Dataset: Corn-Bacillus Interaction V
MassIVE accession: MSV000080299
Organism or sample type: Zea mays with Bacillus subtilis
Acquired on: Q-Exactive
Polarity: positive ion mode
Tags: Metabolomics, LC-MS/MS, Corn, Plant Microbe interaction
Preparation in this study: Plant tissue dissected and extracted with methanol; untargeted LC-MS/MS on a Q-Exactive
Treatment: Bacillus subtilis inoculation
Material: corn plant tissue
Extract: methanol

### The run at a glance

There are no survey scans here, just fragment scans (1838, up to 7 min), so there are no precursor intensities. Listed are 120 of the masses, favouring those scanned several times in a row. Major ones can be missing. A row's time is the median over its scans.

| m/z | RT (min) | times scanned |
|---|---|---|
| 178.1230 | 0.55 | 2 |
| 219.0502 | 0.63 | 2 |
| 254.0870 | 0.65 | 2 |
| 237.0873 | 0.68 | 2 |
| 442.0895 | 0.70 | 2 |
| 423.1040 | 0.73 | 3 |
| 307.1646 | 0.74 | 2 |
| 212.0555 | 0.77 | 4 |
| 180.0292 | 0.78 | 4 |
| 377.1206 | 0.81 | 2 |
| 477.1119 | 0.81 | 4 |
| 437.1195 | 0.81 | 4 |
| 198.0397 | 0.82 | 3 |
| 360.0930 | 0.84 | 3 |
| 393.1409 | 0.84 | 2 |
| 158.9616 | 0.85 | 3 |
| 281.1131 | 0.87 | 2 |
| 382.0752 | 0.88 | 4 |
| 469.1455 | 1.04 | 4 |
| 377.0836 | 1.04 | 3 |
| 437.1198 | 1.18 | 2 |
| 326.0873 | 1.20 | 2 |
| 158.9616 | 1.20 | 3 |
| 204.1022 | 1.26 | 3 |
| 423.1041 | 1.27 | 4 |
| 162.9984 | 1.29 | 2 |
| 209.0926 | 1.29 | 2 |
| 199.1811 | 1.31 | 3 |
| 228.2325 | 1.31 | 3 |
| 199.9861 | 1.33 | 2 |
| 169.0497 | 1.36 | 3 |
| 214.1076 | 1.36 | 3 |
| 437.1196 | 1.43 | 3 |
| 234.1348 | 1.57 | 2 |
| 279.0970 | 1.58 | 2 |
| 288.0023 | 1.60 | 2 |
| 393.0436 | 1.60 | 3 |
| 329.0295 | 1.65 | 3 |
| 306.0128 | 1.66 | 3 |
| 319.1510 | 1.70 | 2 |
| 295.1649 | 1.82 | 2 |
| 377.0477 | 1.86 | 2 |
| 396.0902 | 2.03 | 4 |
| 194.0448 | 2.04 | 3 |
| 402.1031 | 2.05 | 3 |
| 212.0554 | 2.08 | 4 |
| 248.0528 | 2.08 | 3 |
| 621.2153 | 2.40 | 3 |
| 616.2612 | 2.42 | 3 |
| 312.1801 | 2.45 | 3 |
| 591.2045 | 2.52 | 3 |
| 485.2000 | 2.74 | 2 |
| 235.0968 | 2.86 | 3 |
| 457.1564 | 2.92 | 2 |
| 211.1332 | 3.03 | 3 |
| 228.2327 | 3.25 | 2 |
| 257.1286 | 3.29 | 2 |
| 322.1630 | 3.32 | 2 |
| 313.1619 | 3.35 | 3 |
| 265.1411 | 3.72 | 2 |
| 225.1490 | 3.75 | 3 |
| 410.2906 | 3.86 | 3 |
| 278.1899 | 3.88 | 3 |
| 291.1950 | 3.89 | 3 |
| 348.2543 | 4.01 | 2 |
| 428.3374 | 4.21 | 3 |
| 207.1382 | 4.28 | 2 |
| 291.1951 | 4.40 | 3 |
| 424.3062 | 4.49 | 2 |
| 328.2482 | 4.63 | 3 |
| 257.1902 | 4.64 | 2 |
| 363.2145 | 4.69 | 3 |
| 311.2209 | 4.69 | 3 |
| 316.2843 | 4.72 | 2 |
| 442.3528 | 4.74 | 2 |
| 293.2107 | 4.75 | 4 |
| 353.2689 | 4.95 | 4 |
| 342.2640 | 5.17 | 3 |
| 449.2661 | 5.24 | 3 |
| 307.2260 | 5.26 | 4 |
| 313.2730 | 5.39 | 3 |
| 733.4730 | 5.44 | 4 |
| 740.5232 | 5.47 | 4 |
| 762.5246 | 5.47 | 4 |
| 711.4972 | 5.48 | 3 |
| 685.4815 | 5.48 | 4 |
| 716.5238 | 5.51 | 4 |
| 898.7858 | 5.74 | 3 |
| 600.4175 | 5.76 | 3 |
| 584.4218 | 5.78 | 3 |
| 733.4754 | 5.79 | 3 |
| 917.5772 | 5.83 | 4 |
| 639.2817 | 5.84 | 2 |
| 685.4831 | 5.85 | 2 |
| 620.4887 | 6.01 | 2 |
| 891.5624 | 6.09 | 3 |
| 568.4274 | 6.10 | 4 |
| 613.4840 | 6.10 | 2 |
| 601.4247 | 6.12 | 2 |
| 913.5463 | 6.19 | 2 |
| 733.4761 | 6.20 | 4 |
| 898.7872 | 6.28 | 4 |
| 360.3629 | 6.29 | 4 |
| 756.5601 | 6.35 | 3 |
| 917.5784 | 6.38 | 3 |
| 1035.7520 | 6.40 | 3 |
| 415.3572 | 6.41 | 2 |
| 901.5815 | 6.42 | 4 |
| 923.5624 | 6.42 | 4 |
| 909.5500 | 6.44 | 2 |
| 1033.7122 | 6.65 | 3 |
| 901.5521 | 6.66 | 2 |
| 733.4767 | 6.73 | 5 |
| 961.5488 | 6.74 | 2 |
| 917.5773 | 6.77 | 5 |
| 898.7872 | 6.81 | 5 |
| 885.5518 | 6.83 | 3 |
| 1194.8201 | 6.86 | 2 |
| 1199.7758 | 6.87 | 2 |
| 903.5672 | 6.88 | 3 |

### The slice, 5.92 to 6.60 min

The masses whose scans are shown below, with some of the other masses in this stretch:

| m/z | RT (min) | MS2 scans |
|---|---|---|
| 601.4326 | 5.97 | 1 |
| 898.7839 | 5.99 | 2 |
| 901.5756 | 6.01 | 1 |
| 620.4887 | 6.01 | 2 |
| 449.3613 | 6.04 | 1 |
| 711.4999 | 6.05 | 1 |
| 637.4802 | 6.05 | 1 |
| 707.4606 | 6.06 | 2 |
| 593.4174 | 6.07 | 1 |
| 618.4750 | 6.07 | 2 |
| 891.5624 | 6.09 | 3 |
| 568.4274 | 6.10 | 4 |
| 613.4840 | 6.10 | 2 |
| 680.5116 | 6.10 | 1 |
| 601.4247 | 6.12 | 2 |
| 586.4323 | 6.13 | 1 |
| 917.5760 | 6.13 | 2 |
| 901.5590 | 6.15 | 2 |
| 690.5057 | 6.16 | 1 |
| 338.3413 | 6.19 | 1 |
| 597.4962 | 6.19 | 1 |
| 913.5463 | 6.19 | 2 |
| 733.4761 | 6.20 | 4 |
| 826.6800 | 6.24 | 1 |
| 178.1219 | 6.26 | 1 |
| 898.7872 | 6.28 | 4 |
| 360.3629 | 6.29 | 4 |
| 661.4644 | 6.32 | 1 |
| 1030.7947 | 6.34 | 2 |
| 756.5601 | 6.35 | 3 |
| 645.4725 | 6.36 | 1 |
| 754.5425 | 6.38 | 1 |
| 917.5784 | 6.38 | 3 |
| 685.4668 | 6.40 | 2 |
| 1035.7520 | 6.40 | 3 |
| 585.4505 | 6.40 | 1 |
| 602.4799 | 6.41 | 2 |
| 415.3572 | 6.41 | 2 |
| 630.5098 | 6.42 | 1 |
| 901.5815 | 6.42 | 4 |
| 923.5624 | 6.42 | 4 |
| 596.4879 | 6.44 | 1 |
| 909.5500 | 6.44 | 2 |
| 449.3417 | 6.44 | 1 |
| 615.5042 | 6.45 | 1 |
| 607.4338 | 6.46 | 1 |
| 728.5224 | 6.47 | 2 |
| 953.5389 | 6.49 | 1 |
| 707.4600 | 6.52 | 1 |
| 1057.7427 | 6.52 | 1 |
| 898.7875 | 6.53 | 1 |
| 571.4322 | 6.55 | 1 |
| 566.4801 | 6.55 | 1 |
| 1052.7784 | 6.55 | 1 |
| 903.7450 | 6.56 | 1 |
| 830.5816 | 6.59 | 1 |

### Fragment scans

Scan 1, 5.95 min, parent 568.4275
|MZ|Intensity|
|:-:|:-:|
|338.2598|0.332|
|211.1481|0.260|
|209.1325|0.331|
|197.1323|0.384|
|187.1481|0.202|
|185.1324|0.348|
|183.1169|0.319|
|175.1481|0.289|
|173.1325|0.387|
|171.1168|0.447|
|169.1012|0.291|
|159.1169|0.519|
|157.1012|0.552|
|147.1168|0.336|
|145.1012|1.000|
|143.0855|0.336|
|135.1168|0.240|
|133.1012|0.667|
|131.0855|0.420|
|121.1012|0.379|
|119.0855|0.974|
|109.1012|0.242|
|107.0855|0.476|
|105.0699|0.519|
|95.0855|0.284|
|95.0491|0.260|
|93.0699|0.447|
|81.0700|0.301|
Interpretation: Small ions: 173.1325 C13H17+, 171.1168 C13H15+, 169.1012 C13H13+, 159.1169 C12H15+, 157.1012 C12H13+, 147.1168 C11H15+, 145.1012 C11H13+, 143.0855 C11H11+, 135.1168 C10H15+, 133.1012 C10H13+, 131.0855 C10H11+, 121.1012 C9H13+, 119.0855 C9H11+, 109.1012 C8H13+, 107.0855 C8H11+, 105.0699 C8H9+, 95.0855 C7H11+, 95.0491 C6H7O+, 93.0699 C7H9+, 81.0700 C6H9+. Candidate ion formulas, none certain: C36H59NO2P+ 0.14.

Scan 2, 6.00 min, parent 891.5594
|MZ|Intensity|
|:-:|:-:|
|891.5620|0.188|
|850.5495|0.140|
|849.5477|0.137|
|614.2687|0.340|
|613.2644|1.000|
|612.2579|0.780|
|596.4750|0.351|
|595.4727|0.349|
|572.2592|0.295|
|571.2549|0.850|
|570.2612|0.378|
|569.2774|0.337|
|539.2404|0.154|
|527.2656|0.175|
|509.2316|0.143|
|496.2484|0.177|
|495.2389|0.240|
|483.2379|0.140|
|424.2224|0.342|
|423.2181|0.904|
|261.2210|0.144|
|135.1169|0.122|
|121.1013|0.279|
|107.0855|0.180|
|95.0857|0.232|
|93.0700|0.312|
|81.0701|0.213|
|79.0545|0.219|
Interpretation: Neutral losses: C2H2O to 849.5477. Small ions: 135.1169 C10H15+, 121.1013 C9H13+, 107.0855 C8H11+, 95.0857 C7H11+, 93.0700 C7H9+, 81.0701 C6H9+, 79.0545 C6H7+.

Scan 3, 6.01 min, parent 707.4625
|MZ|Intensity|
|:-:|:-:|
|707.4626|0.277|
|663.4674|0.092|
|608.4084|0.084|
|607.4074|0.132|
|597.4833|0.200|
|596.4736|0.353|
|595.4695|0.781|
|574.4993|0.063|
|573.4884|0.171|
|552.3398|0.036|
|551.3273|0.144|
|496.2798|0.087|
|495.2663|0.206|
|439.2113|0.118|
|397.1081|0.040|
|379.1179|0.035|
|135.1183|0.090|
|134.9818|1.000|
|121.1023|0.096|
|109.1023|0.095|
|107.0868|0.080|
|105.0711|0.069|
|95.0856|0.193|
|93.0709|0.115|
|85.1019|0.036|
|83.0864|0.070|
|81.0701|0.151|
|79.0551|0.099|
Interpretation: Ion formula probably C38H69NaO8P+. A better scan would help confirm this.
Peak assignments:
  707.4626 C38H69NaO8P+ precursor
  607.4074 C33H61NaO6P+
  597.4833 C37H66NaO4+
  134.9818 CH5NaO4P+
  95.0856 C7H11+
  93.0709 C7H9+
  83.0864 C6H11+
  81.0701 C6H9+
  79.0551 C6H7+
Ranked candidates for C38H69O8P [M+Na]+:
  CCC=CCC=CCC=CCCCCCCCC(=O)OC(COC(=O)CCCCCCCCCCCCCCC)COP(=O)(O)OC, p=12%
  CCCC=CCC=CCCCCCCCC(=O)OC(COC(=O)CCCCCCCC=CCCCCCCCC)COP(=O)(O)OC, p=4%
  CCC=CCC=CCC=CCCCCCCCCCC(=O)OC(COC(=O)CCCCCCCCCCCCC)COP(=O)(O)OC, p=4%
  not listed, p=80%

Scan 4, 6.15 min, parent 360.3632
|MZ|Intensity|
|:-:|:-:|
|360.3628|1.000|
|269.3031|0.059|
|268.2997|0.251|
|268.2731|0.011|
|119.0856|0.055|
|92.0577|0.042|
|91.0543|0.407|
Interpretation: [M]+ of C25H46N: Cetalkonium, CCCCCCCCCCCCCCCC[N+](C)(C)Cc1ccccc1, or an isomer much like it. Likely class: Benzene and substituted derivatives.
Peak assignments:
  360.3628 C25H46N+ precursor
  268.2997 C18H38N+
  119.0856 C9H11+
  91.0543 C7H7+

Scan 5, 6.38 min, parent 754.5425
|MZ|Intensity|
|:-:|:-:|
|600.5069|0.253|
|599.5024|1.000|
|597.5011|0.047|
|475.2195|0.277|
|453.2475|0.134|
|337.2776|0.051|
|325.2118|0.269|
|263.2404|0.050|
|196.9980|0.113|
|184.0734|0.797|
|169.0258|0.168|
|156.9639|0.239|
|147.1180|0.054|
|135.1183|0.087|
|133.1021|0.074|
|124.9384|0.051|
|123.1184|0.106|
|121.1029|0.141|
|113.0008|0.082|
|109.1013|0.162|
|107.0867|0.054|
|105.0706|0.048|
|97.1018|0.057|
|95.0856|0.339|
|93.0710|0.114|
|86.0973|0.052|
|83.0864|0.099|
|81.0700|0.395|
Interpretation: Lipid: PC 34:4 (C42H76NO8P, [M+H]+).
Peak assignments:
  599.5024 C39H67O4+
  597.5011 C36H70O4P+
  184.0734 C5H15NO4P+
  169.0258 C4H10O5P+
  133.1021 C10H13+
  113.0008 CH6O4P+
  109.1013 C8H13+
  105.0706 C8H9+
  97.1018 C7H13+
  95.0856 C7H11+
  86.0973 C5H12N+
  83.0864 C6H11+
  81.0700 C6H9+

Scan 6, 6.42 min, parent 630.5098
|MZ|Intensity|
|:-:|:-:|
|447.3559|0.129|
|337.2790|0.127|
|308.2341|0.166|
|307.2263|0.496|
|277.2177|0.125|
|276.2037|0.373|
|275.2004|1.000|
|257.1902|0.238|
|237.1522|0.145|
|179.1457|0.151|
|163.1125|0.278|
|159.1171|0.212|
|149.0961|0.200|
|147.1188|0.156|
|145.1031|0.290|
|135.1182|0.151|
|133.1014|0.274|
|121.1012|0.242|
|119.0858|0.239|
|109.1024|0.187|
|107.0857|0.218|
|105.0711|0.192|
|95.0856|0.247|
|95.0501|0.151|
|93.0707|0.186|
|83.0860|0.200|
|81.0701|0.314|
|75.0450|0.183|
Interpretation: C39H68NO5+; most likely C39H64O5 as [M+NH4]+. No structure assigned.
Peak assignments:
  308.2341 C19H32O3+•
  307.2263 C19H31O3+
  277.2177 C18H29O2+
  275.2004 C18H27O2+
  257.1902 C18H25O+
  237.1522 C17H19N+•
  163.1125 C11H15O+
  159.1171 C12H15+
  149.0961 C10H13O+
  133.1014 C10H13+
  121.1012 C9H13+
  119.0858 C9H11+
  107.0857 C8H11+
  95.0856 C7H11+
  95.0501 C6H7O+
  93.0707 C7H9+
  83.0860 C6H11+
  81.0701 C6H9+
  75.0450 C3H7O2+

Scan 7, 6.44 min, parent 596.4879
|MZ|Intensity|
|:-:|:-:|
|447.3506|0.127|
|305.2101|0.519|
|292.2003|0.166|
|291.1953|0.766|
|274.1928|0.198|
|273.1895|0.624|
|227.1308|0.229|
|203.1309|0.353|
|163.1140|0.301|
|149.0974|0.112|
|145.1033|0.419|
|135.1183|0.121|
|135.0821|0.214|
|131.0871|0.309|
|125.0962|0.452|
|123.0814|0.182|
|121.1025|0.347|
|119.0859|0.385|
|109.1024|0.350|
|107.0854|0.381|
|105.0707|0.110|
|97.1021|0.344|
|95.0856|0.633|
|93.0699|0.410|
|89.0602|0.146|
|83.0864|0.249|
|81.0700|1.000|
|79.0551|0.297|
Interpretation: Small ions: 125.0962 C8H13O+, 119.0859 C9H11+, 107.0854 C8H11+, 105.0707 C8H9+, 95.0856 C7H11+, 93.0699 C7H9+, 89.0602 C4H9O2+, 81.0700 C6H9+, 79.0551 C6H7+.

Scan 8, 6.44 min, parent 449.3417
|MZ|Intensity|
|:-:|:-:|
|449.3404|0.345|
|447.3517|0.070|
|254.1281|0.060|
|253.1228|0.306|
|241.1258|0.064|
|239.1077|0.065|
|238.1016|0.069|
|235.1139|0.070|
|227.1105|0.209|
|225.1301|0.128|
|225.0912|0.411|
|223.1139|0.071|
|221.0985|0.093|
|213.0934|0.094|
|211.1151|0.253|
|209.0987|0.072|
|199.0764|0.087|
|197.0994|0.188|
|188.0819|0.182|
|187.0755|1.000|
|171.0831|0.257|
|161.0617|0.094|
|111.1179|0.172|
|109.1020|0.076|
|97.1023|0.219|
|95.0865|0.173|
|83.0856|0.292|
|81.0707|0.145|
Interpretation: Ion formula probably C29H46NaO2+. This ion alone may not settle the call.

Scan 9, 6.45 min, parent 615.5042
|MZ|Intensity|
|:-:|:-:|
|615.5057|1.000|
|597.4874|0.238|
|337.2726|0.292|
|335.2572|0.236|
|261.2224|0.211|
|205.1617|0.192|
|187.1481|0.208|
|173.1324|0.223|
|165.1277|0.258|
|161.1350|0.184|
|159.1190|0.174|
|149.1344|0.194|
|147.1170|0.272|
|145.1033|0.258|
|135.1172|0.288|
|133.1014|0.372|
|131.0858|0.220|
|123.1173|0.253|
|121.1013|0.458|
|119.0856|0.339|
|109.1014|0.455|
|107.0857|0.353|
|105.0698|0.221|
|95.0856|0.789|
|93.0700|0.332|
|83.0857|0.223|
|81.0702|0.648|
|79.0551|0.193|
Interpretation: Small ions: 173.1324 C13H17+, 165.1277 C11H17O+, 147.1170 C11H15+, 135.1172 C10H15+, 133.1014 C10H13+, 131.0858 C10H11+, 123.1173 C9H15+, 121.1013 C9H13+, 119.0856 C9H11+, 109.1014 C8H13+, 107.0857 C8H11+, 105.0698 C8H9+, 95.0856 C7H11+, 93.0700 C7H9+, 83.0857 C6H11+, 81.0702 C6H9+.

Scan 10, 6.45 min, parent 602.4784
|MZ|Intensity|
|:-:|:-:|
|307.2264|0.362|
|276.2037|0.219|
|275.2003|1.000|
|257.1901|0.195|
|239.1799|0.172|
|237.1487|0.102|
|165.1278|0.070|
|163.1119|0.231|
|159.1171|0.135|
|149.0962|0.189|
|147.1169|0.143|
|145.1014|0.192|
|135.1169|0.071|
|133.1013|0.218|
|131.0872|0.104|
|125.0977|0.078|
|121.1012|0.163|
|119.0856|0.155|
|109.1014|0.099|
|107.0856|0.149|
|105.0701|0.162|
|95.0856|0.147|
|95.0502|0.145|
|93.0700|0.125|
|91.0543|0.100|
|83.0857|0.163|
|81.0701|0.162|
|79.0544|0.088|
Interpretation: Ion formula probably C37H64NO5+.
Peak assignments:
  307.2264 C19H31O3+
  275.2003 C18H27O2+
  257.1901 C18H25O+
  239.1799 C18H23+
  237.1487 C14H21O3+
  165.1278 C11H17O+
  163.1119 C11H15O+
  159.1171 C12H15+
  149.0962 C10H13O+
  147.1169 C11H15+
  145.1014 C11H13+
  135.1169 C10H15+
  133.1013 C10H13+
  121.1012 C9H13+
  119.0856 C9H11+
  109.1014 C8H13+
  107.0856 C8H11+
  105.0701 C8H9+
  95.0856 C7H11+
  93.0700 C7H9+
  91.0543 C7H7+
  83.0857 C6H11+
  81.0701 C6H9+
  79.0544 C6H7+

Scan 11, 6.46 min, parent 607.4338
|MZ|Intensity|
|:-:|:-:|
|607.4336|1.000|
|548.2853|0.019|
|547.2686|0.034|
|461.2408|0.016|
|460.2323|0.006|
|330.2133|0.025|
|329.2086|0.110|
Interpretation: Ion formula probably C37H60NaO5+.
Peak assignments:
  607.4336 C37H60NaO5+ precursor
  329.2086 C19H30NaO3+

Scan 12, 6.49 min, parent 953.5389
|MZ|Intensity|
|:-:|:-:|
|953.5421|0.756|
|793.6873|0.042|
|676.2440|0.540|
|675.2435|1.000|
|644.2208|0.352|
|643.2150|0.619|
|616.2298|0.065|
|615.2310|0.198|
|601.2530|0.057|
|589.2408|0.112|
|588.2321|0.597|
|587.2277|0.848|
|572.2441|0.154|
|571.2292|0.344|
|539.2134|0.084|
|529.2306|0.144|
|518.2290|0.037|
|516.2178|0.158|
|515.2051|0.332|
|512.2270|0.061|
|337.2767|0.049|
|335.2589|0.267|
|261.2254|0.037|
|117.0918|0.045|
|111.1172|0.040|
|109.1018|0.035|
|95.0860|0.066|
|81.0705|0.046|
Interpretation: Ion formula probably C56H74N4NaO8+. This ion alone may not settle the call.
Peak assignments:
  953.5421 C56H74N4NaO8+ precursor
  643.2150 C35H32N4NaO7+
  616.2298 C36H35NNaO7+
  589.2408 C33H34N4NaO5+
  572.2441 C37H34NO5+
  516.2178 C34H30NO4+
  335.2589 C21H35O3+
  117.0918 C6H13O2+
  95.0860 C7H11+
  81.0705 C6H9+

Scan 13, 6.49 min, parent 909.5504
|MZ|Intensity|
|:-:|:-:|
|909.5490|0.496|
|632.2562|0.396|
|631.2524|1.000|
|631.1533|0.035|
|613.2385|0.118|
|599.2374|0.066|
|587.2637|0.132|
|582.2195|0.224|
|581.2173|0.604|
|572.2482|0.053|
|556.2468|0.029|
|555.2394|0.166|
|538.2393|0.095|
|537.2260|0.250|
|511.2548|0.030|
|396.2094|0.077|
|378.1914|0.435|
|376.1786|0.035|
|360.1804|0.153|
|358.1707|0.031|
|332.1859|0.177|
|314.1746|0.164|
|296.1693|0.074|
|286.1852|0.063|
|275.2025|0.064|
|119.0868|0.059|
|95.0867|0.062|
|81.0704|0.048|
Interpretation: C55H74N4NaO6+; most likely C55H74N4O6 as [M+Na]+. No structure assigned. Likely class: Tetrapyrroles and derivatives. This ion alone may not settle the call.
Peak assignments:
  909.5490 C55H74N4NaO6+ precursor
  581.2173 C34H30N4NaO4+
  538.2393 C37H32NO3+
  396.2094 C17H31N3NaO6+
  378.1914 C20H28NO6+
  360.1804 C20H26NO5+
  332.1859 C19H26NO4+
  314.1746 C19H24NO3+
  81.0704 C6H9+

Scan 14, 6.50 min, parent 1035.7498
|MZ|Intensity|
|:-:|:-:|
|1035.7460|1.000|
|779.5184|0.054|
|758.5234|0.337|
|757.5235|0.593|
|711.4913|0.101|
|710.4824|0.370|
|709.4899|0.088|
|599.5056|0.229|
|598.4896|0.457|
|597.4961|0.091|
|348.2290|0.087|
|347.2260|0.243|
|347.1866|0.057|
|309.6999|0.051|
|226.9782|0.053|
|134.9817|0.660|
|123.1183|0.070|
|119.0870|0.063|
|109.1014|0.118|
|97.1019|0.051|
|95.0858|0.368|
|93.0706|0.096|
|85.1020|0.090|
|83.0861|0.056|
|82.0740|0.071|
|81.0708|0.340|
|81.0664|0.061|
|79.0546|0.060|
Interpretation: Small ions: 109.1014 C8H13+, 97.1019 C7H13+, 95.0858 C7H11+, 93.0706 C7H9+, 85.1020 C6H13+, 83.0861 C6H11+, 79.0546 C6H7+.

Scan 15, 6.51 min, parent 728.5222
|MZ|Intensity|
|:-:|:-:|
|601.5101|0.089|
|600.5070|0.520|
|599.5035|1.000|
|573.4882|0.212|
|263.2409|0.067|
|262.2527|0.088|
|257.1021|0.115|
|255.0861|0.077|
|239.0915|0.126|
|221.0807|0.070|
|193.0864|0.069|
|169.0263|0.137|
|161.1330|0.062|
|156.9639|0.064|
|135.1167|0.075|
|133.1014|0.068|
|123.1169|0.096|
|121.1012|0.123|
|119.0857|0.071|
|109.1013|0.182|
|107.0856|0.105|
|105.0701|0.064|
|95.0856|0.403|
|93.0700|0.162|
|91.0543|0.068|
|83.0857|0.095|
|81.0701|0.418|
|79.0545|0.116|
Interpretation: [M+NH4]+ of C40H71O8P; probably CCCCCC=CCC=CCCCCCCCC(=O)OCC(COP(=O)(O)OC)OC(=O)CCCCCCCC=CCC=CCCCCC or a near isomer.
Peak assignments:
  599.5035 C39H67O4+
  573.4882 C37H65O4+
  262.2527 C18H32N+
  239.0915 C12H15O5+
  221.0807 C12H13O4+
  193.0864 C11H13O3+
  169.0263 C4H10O5P+
  161.1330 C12H17+
  135.1167 C10H15+
  133.1014 C10H13+
  123.1169 C9H15+
  121.1012 C9H13+
  119.0857 C9H11+
  109.1013 C8H13+
  107.0856 C8H11+
  105.0701 C8H9+
  95.0856 C7H11+
  93.0700 C7H9+
  91.0543 C7H7+
  83.0857 C6H11+
  81.0701 C6H9+
  79.0545 C6H7+

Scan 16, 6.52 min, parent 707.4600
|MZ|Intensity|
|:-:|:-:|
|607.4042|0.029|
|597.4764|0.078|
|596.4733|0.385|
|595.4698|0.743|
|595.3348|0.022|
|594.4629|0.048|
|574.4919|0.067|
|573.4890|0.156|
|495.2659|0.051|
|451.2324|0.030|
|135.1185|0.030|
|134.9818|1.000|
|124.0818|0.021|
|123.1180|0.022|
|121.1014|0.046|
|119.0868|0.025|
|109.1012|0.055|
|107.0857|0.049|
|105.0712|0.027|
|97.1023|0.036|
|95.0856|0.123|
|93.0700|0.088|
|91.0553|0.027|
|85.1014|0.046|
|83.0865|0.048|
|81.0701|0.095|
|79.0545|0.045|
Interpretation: Ion formula probably C38H69NaO8P+. A better scan would help confirm this.
Peak assignments:
  573.4890 C37H65O4+
  134.9818 CH5NaO4P+
  121.1014 C9H13+
  109.1012 C8H13+
  107.0857 C8H11+
  95.0856 C7H11+
  93.0700 C7H9+
  85.1014 C6H13+
  83.0865 C6H11+
  81.0701 C6H9+
  79.0545 C6H7+
Ranked candidates for C38H69O8P [M+Na]+:
  CCC=CCC=CCC=CCCCCCCCC(=O)OC(COC(=O)CCCCCCCCCCCCCCC)COP(=O)(O)OC, p=11%
  CCCC=CCC=CCCCCCCCC(=O)OC(COC(=O)CCCCCCCC=CCCCCCCCC)COP(=O)(O)OC, p=4%
  CCC=CCC=CCC=CCCCCCCCCCC(=O)OC(COC(=O)CCCCCCCCCCCCC)COP(=O)(O)OC, p=4%
  not listed, p=81%

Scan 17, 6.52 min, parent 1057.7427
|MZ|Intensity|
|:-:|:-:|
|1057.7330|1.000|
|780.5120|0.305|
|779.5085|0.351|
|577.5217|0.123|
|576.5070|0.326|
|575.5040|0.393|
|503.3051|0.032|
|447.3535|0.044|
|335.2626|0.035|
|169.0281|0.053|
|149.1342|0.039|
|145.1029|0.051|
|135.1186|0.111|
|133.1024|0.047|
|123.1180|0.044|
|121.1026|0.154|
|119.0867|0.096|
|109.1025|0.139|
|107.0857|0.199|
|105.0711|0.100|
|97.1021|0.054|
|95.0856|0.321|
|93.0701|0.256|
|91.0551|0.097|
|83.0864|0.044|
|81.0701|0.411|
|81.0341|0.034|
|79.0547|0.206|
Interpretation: Small ions: 107.0857 C8H11+, 95.0856 C7H11+, 93.0701 C7H9+, 91.0551 C7H7+, 83.0864 C6H11+, 81.0701 C6H9+, 81.0341 C5H5O+, 79.0547 C6H7+. Commonly read as 91.0551 (benzyl or tropylium), though other structures fit.

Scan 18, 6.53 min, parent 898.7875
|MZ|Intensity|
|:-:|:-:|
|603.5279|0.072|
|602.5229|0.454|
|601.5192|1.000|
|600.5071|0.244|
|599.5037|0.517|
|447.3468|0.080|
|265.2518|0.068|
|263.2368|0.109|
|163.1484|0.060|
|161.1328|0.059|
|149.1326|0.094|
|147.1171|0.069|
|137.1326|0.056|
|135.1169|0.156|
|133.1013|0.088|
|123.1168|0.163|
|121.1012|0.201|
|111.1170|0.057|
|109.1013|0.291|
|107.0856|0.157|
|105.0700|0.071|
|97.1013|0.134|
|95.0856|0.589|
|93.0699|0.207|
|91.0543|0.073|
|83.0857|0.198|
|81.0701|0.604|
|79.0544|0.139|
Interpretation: Lipid: TG 54:5 (C57H100O6, [M+NH4]+).
Peak assignments:
  601.5192 C39H69O4+
  599.5037 C39H67O4+
  447.3468 C28H47O4+
  265.2518 C18H33O+
  263.2368 C18H31O+
  163.1484 C12H19+
  161.1328 C12H17+
  149.1326 C11H17+
  147.1171 C11H15+
  137.1326 C10H17+
  135.1169 C10H15+
  133.1013 C10H13+
  123.1168 C9H15+
  121.1012 C9H13+
  111.1170 C8H15+
  109.1013 C8H13+
  107.0856 C8H11+
  105.0700 C8H9+
  97.1013 C7H13+
  95.0856 C7H11+
  93.0699 C7H9+
  91.0543 C7H7+
  83.0857 C6H11+
  81.0701 C6H9+
  79.0544 C6H7+

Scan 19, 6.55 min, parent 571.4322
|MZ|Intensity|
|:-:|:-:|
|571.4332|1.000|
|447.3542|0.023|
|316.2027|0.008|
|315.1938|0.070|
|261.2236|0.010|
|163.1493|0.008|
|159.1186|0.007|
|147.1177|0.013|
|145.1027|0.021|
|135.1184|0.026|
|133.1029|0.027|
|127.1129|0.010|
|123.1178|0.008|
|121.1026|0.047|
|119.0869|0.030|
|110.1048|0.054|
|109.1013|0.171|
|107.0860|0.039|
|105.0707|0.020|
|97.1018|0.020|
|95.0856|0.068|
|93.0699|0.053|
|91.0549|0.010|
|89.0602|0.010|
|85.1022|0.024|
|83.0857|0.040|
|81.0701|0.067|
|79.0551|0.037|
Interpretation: Ion formula probably C40H57O2+. What was isolated is the M+2 isotope of that ion.

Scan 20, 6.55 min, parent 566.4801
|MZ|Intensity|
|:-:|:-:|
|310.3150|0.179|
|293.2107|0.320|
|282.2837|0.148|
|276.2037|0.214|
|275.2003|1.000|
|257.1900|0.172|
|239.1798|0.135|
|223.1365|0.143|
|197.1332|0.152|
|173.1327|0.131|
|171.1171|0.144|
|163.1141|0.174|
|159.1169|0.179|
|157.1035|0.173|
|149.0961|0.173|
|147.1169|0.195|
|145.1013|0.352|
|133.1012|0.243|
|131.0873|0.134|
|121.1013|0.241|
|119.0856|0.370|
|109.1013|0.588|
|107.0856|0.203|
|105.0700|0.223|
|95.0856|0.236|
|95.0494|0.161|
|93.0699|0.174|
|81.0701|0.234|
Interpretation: C34H64NO5+; most likely C34H60O5 as [M+NH4]+. No structure assigned.
Peak assignments:
  293.2107 C18H29O3+
  275.2003 C18H27O2+
  257.1900 C18H25O+
  239.1798 C18H23+
  223.1365 C16H17N+•
  197.1332 C15H17+
  173.1327 C13H17+
  171.1171 C13H15+
  159.1169 C12H15+
  149.0961 C10H13O+
  147.1169 C11H15+
  145.1013 C11H13+
  133.1012 C10H13+
  121.1013 C9H13+
  119.0856 C9H11+
  109.1013 C8H13+
  107.0856 C8H11+
  105.0700 C8H9+
  95.0856 C7H11+
  95.0494 C6H7O+
  93.0699 C7H9+
  81.0701 C6H9+

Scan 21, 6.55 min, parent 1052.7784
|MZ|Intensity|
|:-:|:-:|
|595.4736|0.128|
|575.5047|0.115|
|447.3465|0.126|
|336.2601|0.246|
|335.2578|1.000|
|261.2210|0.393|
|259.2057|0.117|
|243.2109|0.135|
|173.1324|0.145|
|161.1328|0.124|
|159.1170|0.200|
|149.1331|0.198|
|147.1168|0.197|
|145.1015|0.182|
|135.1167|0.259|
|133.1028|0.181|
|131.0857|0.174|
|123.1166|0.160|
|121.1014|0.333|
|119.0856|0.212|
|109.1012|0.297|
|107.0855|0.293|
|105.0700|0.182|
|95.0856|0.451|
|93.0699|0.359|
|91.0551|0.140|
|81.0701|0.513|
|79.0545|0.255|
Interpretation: Small ions: 173.1324 C13H17+, 161.1328 C12H17+, 159.1170 C12H15+, 149.1331 C11H17+, 147.1168 C11H15+, 145.1015 C11H13+, 135.1167 C10H15+, 131.0857 C10H11+, 123.1166 C9H15+, 121.1014 C9H13+, 119.0856 C9H11+, 109.1012 C8H13+, 107.0855 C8H11+, 105.0700 C8H9+, 95.0856 C7H11+, 93.0699 C7H9+, 81.0701 C6H9+, 79.0545 C6H7+.

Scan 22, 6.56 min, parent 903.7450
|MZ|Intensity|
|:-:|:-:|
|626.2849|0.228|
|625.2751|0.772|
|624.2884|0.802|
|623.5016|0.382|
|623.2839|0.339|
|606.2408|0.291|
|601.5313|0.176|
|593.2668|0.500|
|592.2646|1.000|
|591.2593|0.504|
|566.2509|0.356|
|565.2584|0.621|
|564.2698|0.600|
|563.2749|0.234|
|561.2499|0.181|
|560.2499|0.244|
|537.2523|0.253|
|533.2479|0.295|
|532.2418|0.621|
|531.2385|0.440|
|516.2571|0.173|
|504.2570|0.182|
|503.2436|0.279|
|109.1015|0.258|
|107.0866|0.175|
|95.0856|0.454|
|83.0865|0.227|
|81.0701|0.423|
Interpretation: Comes out with scan 18, and the two masses fit one molecule, C57H100O6, as [M+NH4]+ there and [M+Na]+ here. The ion is then C57H100NaO6+.

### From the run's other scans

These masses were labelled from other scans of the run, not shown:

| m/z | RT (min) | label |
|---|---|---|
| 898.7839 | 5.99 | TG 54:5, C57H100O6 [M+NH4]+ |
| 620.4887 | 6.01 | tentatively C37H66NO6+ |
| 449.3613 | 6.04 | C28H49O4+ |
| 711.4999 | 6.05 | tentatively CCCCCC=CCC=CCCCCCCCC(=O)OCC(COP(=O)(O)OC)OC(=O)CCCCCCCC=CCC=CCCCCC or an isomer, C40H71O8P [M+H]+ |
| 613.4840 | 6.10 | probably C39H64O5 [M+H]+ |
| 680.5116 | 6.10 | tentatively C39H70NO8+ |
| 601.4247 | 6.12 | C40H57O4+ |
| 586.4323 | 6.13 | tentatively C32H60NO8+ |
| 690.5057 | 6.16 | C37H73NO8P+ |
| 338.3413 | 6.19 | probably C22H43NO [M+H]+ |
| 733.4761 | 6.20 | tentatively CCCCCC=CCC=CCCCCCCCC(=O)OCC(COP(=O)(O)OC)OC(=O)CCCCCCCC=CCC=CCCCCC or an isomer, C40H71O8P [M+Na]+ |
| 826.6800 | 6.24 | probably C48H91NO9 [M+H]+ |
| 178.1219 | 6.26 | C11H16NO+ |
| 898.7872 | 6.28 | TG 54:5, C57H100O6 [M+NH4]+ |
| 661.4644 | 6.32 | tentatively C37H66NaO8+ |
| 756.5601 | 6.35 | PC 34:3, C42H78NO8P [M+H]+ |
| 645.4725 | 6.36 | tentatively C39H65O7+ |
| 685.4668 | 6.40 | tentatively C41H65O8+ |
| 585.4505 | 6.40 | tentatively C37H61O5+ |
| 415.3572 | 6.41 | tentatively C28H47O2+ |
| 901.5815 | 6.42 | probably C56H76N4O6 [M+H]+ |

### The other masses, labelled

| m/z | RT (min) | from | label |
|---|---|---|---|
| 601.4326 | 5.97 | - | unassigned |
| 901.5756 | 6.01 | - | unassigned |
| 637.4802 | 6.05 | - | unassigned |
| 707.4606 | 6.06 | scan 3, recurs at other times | tentatively C38H69NaO8P+ (perhaps background, or a peak's tail) |
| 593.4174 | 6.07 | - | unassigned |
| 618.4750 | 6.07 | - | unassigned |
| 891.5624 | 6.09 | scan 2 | unassigned |
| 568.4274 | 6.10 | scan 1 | unassigned |
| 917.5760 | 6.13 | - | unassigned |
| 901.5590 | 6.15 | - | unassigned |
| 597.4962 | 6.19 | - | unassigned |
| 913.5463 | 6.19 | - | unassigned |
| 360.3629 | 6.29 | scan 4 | Cetalkonium or an isomer, C25H46N [M]+, usually a lab contaminant |
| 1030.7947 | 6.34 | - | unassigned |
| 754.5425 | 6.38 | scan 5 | PC 34:4, C42H76NO8P [M+H]+ |
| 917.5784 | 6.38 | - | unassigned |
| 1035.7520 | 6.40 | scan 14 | unassigned |
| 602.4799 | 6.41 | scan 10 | tentatively C37H64NO5+ |
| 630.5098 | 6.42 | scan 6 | probably C39H64O5 [M+NH4]+ |
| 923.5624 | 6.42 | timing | probably [M+Na]+ of the molecule that gives 901.5815 (C56H76N4O6) |
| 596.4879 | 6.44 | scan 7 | unassigned |
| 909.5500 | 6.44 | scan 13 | probably C55H74N4O6 [M+Na]+ |
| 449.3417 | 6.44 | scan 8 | tentatively C29H46NaO2+ |
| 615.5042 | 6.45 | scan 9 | unassigned |
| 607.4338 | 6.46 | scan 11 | tentatively C37H60NaO5+ |
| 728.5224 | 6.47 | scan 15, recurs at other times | likely CCCCCC=CCC=CCCCCCCCC(=O)OCC(COP(=O)(O)OC)OC(=O)CCCCCCCC=CCC=CCCCCC or an isomer, C40H71O8P [M+NH4]+ (perhaps background, or a peak's tail) |
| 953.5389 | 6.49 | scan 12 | tentatively C56H74N4NaO8+ |
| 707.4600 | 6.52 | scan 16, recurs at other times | tentatively C38H69NaO8P+ (perhaps background, or a peak's tail) |
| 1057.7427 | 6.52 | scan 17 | unassigned |
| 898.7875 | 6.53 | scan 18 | TG 54:5, C57H100O6 [M+NH4]+ |
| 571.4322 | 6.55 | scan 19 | perhaps an isotope peak of C40H57O2+ |
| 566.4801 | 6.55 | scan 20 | probably C34H60O5 [M+NH4]+ |
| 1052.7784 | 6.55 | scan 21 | unassigned |
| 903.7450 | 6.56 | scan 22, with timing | probably [M+Na]+ of the molecule that gives 898.7875 (TG 54:5) |
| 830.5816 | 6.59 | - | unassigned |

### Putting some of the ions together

- At 6.42 min, 2 masses probably come from one molecule, C56H76N4O6: 901.5815 [M+H]+ and 923.5624 [M+Na]+.
- At 6.53 min, 2 masses probably come from one molecule, TG 54:5 (C57H100O6): 898.7875 [M+NH4]+ and 903.7450 [M+Na]+.